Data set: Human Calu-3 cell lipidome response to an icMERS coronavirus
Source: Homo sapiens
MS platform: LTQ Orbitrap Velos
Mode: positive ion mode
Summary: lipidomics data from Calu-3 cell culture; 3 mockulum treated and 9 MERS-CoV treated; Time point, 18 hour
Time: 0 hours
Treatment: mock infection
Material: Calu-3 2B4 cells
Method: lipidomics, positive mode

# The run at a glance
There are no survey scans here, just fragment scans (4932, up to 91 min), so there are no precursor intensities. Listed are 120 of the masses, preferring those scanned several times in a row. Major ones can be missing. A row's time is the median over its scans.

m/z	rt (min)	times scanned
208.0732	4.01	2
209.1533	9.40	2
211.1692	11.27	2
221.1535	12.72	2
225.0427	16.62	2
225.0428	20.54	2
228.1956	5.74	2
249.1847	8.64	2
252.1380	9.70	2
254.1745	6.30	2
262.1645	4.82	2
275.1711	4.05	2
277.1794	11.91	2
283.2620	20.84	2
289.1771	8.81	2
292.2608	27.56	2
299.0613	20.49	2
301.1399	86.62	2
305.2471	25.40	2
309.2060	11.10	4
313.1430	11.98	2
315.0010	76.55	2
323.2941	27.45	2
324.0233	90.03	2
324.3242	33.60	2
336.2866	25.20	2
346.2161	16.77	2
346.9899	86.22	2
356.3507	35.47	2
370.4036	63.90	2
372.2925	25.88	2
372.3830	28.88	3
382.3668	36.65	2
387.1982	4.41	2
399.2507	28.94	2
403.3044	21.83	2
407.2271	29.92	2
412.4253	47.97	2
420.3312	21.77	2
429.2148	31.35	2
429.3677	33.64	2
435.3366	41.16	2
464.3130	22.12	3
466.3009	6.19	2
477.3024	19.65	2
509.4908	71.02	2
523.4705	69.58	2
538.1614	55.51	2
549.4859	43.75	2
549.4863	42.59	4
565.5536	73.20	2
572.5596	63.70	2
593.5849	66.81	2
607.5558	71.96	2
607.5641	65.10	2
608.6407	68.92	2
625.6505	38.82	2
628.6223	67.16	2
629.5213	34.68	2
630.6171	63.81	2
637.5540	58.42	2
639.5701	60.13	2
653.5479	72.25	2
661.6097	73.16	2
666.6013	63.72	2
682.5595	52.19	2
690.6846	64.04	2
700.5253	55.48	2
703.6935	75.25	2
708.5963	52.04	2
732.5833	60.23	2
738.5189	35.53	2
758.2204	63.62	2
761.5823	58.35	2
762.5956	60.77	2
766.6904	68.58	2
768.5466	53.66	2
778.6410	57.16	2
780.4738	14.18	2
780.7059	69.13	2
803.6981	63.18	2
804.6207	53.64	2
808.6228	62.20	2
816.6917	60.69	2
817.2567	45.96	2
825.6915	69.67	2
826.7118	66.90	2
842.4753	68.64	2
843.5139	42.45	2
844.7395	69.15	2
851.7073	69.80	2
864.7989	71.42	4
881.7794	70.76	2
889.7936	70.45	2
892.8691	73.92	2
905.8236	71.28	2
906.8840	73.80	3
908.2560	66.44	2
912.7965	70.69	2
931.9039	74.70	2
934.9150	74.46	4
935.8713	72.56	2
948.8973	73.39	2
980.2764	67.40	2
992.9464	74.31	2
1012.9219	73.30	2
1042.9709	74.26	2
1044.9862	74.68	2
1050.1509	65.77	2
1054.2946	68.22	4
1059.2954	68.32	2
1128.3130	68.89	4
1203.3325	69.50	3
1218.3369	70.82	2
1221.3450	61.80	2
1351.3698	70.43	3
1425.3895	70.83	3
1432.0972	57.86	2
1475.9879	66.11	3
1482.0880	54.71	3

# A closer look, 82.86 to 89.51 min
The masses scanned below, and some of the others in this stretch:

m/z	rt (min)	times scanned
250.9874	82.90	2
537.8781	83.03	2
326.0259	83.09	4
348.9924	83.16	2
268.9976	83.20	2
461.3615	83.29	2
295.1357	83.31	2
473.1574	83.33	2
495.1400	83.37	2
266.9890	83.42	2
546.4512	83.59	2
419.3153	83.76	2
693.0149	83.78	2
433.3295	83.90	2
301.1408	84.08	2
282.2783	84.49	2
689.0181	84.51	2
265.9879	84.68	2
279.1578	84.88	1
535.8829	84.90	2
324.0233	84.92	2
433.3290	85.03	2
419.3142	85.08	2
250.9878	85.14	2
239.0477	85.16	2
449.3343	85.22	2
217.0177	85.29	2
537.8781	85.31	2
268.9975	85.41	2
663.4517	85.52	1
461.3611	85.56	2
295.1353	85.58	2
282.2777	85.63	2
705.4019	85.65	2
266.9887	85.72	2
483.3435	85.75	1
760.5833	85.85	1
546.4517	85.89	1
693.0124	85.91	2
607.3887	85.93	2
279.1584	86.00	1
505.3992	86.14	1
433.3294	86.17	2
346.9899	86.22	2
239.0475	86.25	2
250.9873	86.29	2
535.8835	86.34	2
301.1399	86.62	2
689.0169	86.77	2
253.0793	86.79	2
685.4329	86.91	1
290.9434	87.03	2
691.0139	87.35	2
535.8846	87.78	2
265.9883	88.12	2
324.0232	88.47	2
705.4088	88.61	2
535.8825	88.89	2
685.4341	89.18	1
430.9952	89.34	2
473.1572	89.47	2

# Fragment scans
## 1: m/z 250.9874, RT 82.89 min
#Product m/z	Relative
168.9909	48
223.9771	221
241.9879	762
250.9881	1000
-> Reads as inorganic or metal-containing ion. Confidence 0.80.

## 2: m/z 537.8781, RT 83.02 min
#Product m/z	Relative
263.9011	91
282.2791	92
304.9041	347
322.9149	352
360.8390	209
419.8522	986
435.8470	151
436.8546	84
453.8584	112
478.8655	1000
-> Reads as inorganic or metal-containing ion. Confidence 0.80.

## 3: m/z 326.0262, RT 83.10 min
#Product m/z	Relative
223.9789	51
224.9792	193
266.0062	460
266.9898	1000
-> Mass differences fit C2H4O2 to 266.0062. Ranked ion formulas (unconfirmed): C12H12N3O4S2+ 0.25. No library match.

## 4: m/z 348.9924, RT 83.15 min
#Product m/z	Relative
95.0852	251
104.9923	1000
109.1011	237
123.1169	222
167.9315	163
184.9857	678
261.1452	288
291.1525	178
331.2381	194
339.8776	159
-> Small ions: 123.1169 C9H15+, 109.1011 C8H13+, 95.0852 C7H11+. Formula: undetermined. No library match.

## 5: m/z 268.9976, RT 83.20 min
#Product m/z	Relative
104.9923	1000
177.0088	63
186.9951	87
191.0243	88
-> Reads as salt cluster ion (C6H9O6Na4+). Confidence 0.97.

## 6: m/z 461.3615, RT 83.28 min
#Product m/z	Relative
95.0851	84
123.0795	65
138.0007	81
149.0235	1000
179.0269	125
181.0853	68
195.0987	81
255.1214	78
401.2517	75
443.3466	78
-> Best ion formula, uncertain: C29H49O4+. Confidence 0.72.
Candidates for C29H48O4 [M+H]+, with the chance of each:
1-O-decyl 2-O-undecyl benzene-1,2-dicarboxylate, CCCCCCCCCCCOC(=O)c1ccccc1C(=O)OCCCCCCCCCC, p=0.11
2-henicosoxycarbonylbenzoic acid, CCCCCCCCCCCCCCCCCCCCCOC(=O)c1ccccc1C(=O)O, p=0.04
not listed, p=0.85
Peak formulas, by exact mass:
181.0853 C10H13O3+
149.0235 C8H5O3+
123.0795 C8H11O+
95.0851 C7H11+

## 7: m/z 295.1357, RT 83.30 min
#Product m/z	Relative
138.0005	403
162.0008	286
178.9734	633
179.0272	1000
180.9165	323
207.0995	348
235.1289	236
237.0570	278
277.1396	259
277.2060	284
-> Formula: undetermined. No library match.

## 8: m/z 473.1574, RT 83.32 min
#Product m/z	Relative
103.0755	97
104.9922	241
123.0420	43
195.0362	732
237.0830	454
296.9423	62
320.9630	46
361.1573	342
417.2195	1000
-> Best ion formula, uncertain: C23H26ClN4O5+. A better scan would help confirm this.

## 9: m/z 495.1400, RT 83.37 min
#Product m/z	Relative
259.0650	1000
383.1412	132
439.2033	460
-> Best ion formula, uncertain: C23H25ClN4NaO5+. Another ion of the same compound would help confirm this.

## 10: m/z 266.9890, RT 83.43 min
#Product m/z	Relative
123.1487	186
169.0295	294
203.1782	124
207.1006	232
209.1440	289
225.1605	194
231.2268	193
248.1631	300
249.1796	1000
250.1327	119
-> Reads as inorganic or metal-containing ion. A better scan would help confirm this. Confidence 0.78.

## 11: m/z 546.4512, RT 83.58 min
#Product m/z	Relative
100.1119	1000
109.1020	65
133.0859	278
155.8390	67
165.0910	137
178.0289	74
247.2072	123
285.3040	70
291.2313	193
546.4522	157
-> Best ion formula, uncertain: C34H60NO4+. A better scan would help confirm this. Confidence 0.73.
Peak formulas, by exact mass:
546.4522 precursor
291.2313 C19H31O2+
247.2072 C17H27O+
165.0910 C10H13O2+
109.1020 C8H13+
100.1119 C6H14N+

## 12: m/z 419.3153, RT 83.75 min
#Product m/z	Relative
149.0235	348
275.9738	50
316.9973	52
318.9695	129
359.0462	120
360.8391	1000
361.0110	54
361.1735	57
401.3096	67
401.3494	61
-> C26H43O4+; most likely C26H42O4 as [M+H]+. No structure assigned.

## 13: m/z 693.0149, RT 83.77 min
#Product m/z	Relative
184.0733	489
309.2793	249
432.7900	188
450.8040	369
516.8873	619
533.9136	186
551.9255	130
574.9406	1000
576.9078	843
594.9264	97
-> Reads as inorganic or metal-containing ion. Confidence 0.80.

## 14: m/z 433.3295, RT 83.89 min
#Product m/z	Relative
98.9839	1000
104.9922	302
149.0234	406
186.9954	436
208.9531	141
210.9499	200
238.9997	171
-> Best ion formula, uncertain: C27H45O4+. A better scan would help confirm this. Some main peaks are unassigned, so the spectrum may be mixed.

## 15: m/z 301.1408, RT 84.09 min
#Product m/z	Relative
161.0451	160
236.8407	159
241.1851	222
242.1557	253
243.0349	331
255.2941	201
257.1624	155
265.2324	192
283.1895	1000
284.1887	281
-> Best ion formula, uncertain: C16H22NaO4+. Another ion of the same compound would help confirm this. Some main peaks are unassigned, so the spectrum may be mixed.

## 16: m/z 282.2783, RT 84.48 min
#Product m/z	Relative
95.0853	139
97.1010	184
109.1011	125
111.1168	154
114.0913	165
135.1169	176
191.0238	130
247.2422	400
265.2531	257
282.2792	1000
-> FA 18:1 amide, C18H35NO, [M+H]+ (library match).
Peak formulas, by exact mass:
282.2792 precursor
265.2531 C18H33O+ loss of NH3
247.2422 C18H31+ loss of H2O + NH3
135.1169 C10H15+
114.0913 C6H12NO+
111.1168 C8H15+
109.1011 C8H13+
97.1010 C7H13+
95.0853 C7H11+

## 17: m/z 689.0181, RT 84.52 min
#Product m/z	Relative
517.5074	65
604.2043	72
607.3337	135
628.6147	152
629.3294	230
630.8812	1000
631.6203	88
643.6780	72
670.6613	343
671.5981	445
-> Reads as inorganic or metal-containing ion. A better scan would help confirm this. Confidence 0.78.

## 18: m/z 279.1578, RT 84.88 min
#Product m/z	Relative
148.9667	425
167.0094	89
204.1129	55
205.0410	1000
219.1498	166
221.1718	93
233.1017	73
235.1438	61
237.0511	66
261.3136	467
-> Best ion formula, uncertain: C16H23O4+. A better scan would help confirm this. Some main peaks are unassigned, so the spectrum may be mixed.

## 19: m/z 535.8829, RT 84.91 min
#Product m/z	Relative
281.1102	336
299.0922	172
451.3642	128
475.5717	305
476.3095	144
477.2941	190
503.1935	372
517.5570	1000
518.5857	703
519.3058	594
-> Reads as inorganic or metal-containing ion. A better scan would help confirm this. Confidence 0.78.

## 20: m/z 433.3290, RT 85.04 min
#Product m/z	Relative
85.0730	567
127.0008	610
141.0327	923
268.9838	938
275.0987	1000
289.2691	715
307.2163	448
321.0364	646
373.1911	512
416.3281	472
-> Best ion formula, uncertain: C27H45O4+. A better scan would help confirm this. Some main peaks are unassigned, so the spectrum may be mixed.

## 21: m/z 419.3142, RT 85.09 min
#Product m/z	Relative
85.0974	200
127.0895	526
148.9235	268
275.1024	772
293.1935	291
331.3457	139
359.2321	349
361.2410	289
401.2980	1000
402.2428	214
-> The ion is C26H43O4+. A better scan would help confirm this. Some main peaks are unassigned, so the spectrum may be mixed.

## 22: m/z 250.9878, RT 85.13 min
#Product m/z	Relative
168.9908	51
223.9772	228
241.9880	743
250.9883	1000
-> Reads as inorganic or metal-containing ion. Confidence 0.80.

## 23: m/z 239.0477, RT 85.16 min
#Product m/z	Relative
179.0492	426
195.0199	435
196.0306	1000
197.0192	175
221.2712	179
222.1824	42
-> Best ion formula, uncertain: C10H11N2O3S+. A better scan would help confirm this.

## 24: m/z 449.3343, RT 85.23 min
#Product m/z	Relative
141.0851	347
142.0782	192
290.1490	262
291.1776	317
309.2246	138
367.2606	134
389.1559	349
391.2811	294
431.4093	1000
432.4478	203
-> Best ion formula, uncertain: C26H45N2O4+. A better scan would help confirm this. Some main peaks are unassigned, so the spectrum may be mixed.

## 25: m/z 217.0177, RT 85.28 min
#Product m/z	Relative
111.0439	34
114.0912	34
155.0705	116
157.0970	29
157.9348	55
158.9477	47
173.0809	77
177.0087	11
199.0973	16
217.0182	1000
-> Formula: undetermined. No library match.

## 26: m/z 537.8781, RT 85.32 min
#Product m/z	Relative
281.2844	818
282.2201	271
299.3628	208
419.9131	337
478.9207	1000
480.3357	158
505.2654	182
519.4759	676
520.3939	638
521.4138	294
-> Reads as inorganic or metal-containing ion. A better scan would help confirm this. Confidence 0.78.

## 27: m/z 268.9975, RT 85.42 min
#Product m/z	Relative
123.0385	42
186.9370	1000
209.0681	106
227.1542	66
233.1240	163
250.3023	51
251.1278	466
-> Reads as salt cluster ion (C6H9O6Na4+). A better scan would help confirm this. Confidence 0.95.

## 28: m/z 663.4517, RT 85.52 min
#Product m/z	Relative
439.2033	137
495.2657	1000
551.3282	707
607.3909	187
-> [M+H]+ of C42H63O4P; best candidate, uncertain: Tris(2,4-di-tert-butylphenyl)phosphate, CC(C)(C)c1ccc(OP(=O)(Oc2ccc(C(C)(C)C)cc2C(C)(C)C)Oc2ccc(C(C)(C)C)cc2C(C)(C)C)c(C(C)(C)C)c1. Confidence 0.54. Class: Organic phosphoric acids and derivatives.
Candidates for C42H63O4P [M+H]+, with the chance of each:
Tris(2,4-di-tert-butylphenyl)phosphate, CC(C)(C)c1ccc(OP(=O)(Oc2ccc(C(C)(C)C)cc2C(C)(C)C)Oc2ccc(C(C)(C)C)cc2C(C)(C)C)c(C(C)(C)C)c1, p=0.54
tris(3,5-ditert-butylphenyl) phosphate, CC(C)(C)c1cc(OP(=O)(Oc2cc(C(C)(C)C)cc(C(C)(C)C)c2)Oc2cc(C(C)(C)C)cc(C(C)(C)C)c2)cc(C(C)(C)C)c1, p=0.04
not listed, p=0.42
Peak formulas, by exact mass:
607.3909 C38H56O4P+ loss of C4H8
551.3282 C34H48O4P+
495.2657 C30H40O4P+
439.2033 C26H32O4P+

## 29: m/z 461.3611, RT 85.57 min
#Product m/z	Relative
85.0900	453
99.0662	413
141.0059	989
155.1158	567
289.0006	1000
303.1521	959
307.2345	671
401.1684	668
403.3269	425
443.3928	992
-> Best ion formula, uncertain: C29H49O4+. A better scan would help confirm this. Some main peaks are unassigned, so the spectrum may be mixed.

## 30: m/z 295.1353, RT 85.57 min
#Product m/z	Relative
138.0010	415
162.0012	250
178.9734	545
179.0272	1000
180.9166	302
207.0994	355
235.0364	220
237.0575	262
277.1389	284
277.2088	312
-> Formula: undetermined. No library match.

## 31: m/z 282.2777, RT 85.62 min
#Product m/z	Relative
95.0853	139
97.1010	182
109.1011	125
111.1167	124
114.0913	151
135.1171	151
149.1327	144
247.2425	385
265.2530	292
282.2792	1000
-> Lipid FA 18:1 amide (C18H35NO, [M+H]+), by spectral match.
Peak formulas, by exact mass:
282.2792 precursor
265.2530 C18H33O+ loss of NH3
247.2425 C18H31+ loss of H2O + NH3
149.1327 C11H17+
135.1171 C10H15+
114.0913 C6H12NO+
111.1167 C8H15+
109.1011 C8H13+
97.1010 C7H13+
95.0853 C7H11+

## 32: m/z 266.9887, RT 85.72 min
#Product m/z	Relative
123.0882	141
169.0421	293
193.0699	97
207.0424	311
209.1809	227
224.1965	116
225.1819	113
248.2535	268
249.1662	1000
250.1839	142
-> Reads as inorganic or metal-containing ion. A better scan would help confirm this. Confidence 0.78.

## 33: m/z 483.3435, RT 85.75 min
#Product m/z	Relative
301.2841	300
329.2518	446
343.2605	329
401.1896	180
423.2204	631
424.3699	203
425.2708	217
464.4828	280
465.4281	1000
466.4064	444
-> Best ion formula, uncertain: C29H48NaO4+. Another ion of the same compound would help confirm this.

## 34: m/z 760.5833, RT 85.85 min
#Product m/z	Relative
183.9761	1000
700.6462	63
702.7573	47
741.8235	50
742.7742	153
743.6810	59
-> Best ion formula, uncertain: C42H83NO8P+. Confidence 0.89. Class: Glycerophospholipids.

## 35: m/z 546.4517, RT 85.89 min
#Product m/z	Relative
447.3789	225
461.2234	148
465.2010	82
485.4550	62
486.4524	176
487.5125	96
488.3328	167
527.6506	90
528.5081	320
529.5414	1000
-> Best ion formula, uncertain: C34H60NO4+. A better scan would help confirm this. Some main peaks are unassigned, so the spectrum may be mixed.

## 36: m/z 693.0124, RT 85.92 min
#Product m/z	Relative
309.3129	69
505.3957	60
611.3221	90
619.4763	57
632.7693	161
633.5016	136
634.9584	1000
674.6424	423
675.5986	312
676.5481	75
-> Reads as inorganic or metal-containing ion. Confidence 0.65.

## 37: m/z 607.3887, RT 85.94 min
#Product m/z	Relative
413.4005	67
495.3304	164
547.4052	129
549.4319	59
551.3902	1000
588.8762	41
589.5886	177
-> Best ion formula, uncertain: C38H56O4P+. A better scan would help confirm this. Some main peaks are unassigned, so the spectrum may be mixed.

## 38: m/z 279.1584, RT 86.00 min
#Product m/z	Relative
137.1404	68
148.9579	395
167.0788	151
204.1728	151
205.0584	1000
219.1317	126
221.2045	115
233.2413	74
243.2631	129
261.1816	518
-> Best ion formula, uncertain: C16H23O4+. A better scan would help confirm this. Some main peaks are unassigned, so the spectrum may be mixed.

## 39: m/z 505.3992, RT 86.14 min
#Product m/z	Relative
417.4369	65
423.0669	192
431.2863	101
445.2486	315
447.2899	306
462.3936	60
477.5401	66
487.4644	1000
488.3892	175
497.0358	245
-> Best ion formula, uncertain: C30H53N2O4+. A better scan would help confirm this. Some main peaks are unassigned, so the spectrum may be mixed.

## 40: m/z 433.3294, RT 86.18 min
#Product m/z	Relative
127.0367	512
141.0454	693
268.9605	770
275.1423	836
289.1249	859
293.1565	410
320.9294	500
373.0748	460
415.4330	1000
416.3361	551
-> Best ion formula, uncertain: C27H45O4+. Some main peaks are unassigned, so the spectrum may be mixed.

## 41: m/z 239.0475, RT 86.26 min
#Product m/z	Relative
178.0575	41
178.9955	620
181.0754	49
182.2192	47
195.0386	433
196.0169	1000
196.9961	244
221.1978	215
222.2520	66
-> Reads as inorganic or metal-containing ion. A better scan would help confirm this. Confidence 0.78.

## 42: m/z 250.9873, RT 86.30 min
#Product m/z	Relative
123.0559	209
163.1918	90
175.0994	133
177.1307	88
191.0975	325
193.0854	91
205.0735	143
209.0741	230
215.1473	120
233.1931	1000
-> Reads as inorganic or metal-containing ion. A better scan would help confirm this. Confidence 0.78.

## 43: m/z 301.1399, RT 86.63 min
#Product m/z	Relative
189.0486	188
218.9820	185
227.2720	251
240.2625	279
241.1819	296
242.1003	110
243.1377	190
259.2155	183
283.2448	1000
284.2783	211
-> The ion is C16H22NaO4+. Another ion of the same compound would help confirm this. Some main peaks are unassigned, so the spectrum may be mixed.

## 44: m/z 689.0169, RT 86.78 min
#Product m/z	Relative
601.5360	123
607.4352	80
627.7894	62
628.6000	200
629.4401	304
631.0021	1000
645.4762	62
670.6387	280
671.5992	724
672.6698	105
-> Reads as inorganic or metal-containing ion. A better scan would help confirm this. Confidence 0.78.

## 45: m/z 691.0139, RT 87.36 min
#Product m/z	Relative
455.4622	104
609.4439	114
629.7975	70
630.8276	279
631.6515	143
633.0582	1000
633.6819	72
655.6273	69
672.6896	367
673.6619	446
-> Reads as inorganic or metal-containing ion. Confidence 0.65.

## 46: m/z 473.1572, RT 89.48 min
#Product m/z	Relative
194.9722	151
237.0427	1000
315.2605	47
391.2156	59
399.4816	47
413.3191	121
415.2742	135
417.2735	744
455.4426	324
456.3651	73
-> Best ion formula, uncertain: C23H26ClN4O5+.

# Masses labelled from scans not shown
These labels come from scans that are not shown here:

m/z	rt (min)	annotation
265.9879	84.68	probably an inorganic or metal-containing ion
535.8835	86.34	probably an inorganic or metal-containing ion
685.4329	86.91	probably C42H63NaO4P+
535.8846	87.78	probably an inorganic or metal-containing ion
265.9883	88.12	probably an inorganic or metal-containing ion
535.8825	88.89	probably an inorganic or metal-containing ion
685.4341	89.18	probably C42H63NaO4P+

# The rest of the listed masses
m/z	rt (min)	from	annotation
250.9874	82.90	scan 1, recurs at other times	probably an inorganic or metal-containing ion (perhaps background, or a peak's tail)
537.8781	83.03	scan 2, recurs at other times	probably an inorganic or metal-containing ion (perhaps background, or a peak's tail)
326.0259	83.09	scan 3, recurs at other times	unlabelled (perhaps background, or a peak's tail)
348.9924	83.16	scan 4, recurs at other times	unlabelled (perhaps background, or a peak's tail)
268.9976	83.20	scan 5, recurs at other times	probably a salt cluster ion (perhaps background, or a peak's tail)
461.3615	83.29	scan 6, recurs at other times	tentatively C29H49O4+ (perhaps background, or a peak's tail)
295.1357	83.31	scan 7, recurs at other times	unlabelled (perhaps background, or a peak's tail)
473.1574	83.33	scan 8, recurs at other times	tentatively C23H26ClN4O5+ (perhaps background, or a peak's tail)
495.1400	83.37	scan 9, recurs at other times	tentatively C23H25ClN4NaO5+ (perhaps background, or a peak's tail)
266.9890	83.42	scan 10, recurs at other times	probably an inorganic or metal-containing ion (perhaps background, or a peak's tail)
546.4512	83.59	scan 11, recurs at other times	tentatively C34H60NO4+ (perhaps background, or a peak's tail)
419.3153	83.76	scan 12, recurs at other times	probably C26H42O4 [M+H]+ (perhaps background, or a peak's tail)
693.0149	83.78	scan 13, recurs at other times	probably an inorganic or metal-containing ion (perhaps background, or a peak's tail)
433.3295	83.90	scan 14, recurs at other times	tentatively C27H45O4+ (the spectrum may be mixed) (perhaps background, or a peak's tail)
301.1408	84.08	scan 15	tentatively C16H22NaO4+ (the spectrum may be mixed)
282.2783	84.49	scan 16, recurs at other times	putatively FA 18:1 amide, C18H35NO [M+H]+, usually a lab contaminant (perhaps background, or a peak's tail)
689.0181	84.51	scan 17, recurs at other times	probably an inorganic or metal-containing ion (perhaps background, or a peak's tail)
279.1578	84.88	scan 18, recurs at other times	tentatively C16H23O4+ (the spectrum may be mixed) (perhaps background, or a peak's tail)
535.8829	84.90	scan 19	probably an inorganic or metal-containing ion
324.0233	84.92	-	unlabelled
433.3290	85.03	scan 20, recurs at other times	tentatively C27H45O4+ (the spectrum may be mixed) (perhaps background, or a peak's tail)
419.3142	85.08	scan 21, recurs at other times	probably C26H43O4+ (the spectrum may be mixed) (perhaps background, or a peak's tail)
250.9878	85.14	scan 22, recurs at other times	probably an inorganic or metal-containing ion (perhaps background, or a peak's tail)
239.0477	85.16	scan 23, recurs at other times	tentatively C10H11N2O3S+ (perhaps background, or a peak's tail)
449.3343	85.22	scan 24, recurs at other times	tentatively C26H45N2O4+ (the spectrum may be mixed) (perhaps background, or a peak's tail)
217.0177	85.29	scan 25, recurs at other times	unlabelled (perhaps background, or a peak's tail)
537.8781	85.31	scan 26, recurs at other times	probably an inorganic or metal-containing ion (perhaps background, or a peak's tail)
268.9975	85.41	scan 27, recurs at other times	probably a salt cluster ion (perhaps background, or a peak's tail)
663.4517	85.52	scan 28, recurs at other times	tentatively Tris(2,4-di-tert-butylphenyl)phosphate, C42H63O4P [M+H]+, usually a lab contaminant (perhaps background, or a peak's tail)
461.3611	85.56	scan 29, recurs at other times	tentatively C29H49O4+ (the spectrum may be mixed) (perhaps background, or a peak's tail)
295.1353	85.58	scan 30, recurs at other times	unlabelled (perhaps background, or a peak's tail)
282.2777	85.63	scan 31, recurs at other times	putatively FA 18:1 amide, C18H35NO [M+H]+, usually a lab contaminant (perhaps background, or a peak's tail)
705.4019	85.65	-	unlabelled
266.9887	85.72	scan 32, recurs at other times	probably an inorganic or metal-containing ion (perhaps background, or a peak's tail)
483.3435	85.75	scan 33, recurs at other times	tentatively C29H48NaO4+ (perhaps background, or a peak's tail)
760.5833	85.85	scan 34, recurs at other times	tentatively C42H83NO8P+ (perhaps background, or a peak's tail)
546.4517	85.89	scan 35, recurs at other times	tentatively C34H60NO4+ (the spectrum may be mixed) (perhaps background, or a peak's tail)
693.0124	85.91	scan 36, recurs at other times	probably an inorganic or metal-containing ion (perhaps background, or a peak's tail)
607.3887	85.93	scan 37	tentatively C38H56O4P+ (the spectrum may be mixed)
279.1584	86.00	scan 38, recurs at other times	tentatively C16H23O4+ (the spectrum may be mixed) (perhaps background, or a peak's tail)
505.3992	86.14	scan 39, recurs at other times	tentatively C30H53N2O4+ (the spectrum may be mixed) (perhaps background, or a peak's tail)
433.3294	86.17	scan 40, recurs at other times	tentatively C27H45O4+ (the spectrum may be mixed) (perhaps background, or a peak's tail)
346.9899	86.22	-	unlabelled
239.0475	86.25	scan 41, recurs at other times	probably an inorganic or metal-containing ion (perhaps background, or a peak's tail)
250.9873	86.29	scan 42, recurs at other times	probably an inorganic or metal-containing ion (perhaps background, or a peak's tail)
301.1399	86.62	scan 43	probably C16H22NaO4+ (the spectrum may be mixed)
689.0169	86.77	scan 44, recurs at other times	probably an inorganic or metal-containing ion (perhaps background, or a peak's tail)
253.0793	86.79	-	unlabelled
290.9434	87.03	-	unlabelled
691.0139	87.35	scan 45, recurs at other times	probably an inorganic or metal-containing ion (perhaps background, or a peak's tail)
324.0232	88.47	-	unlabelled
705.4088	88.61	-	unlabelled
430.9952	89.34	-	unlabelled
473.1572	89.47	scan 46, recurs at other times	tentatively C23H26ClN4O5+ (perhaps background, or a peak's tail)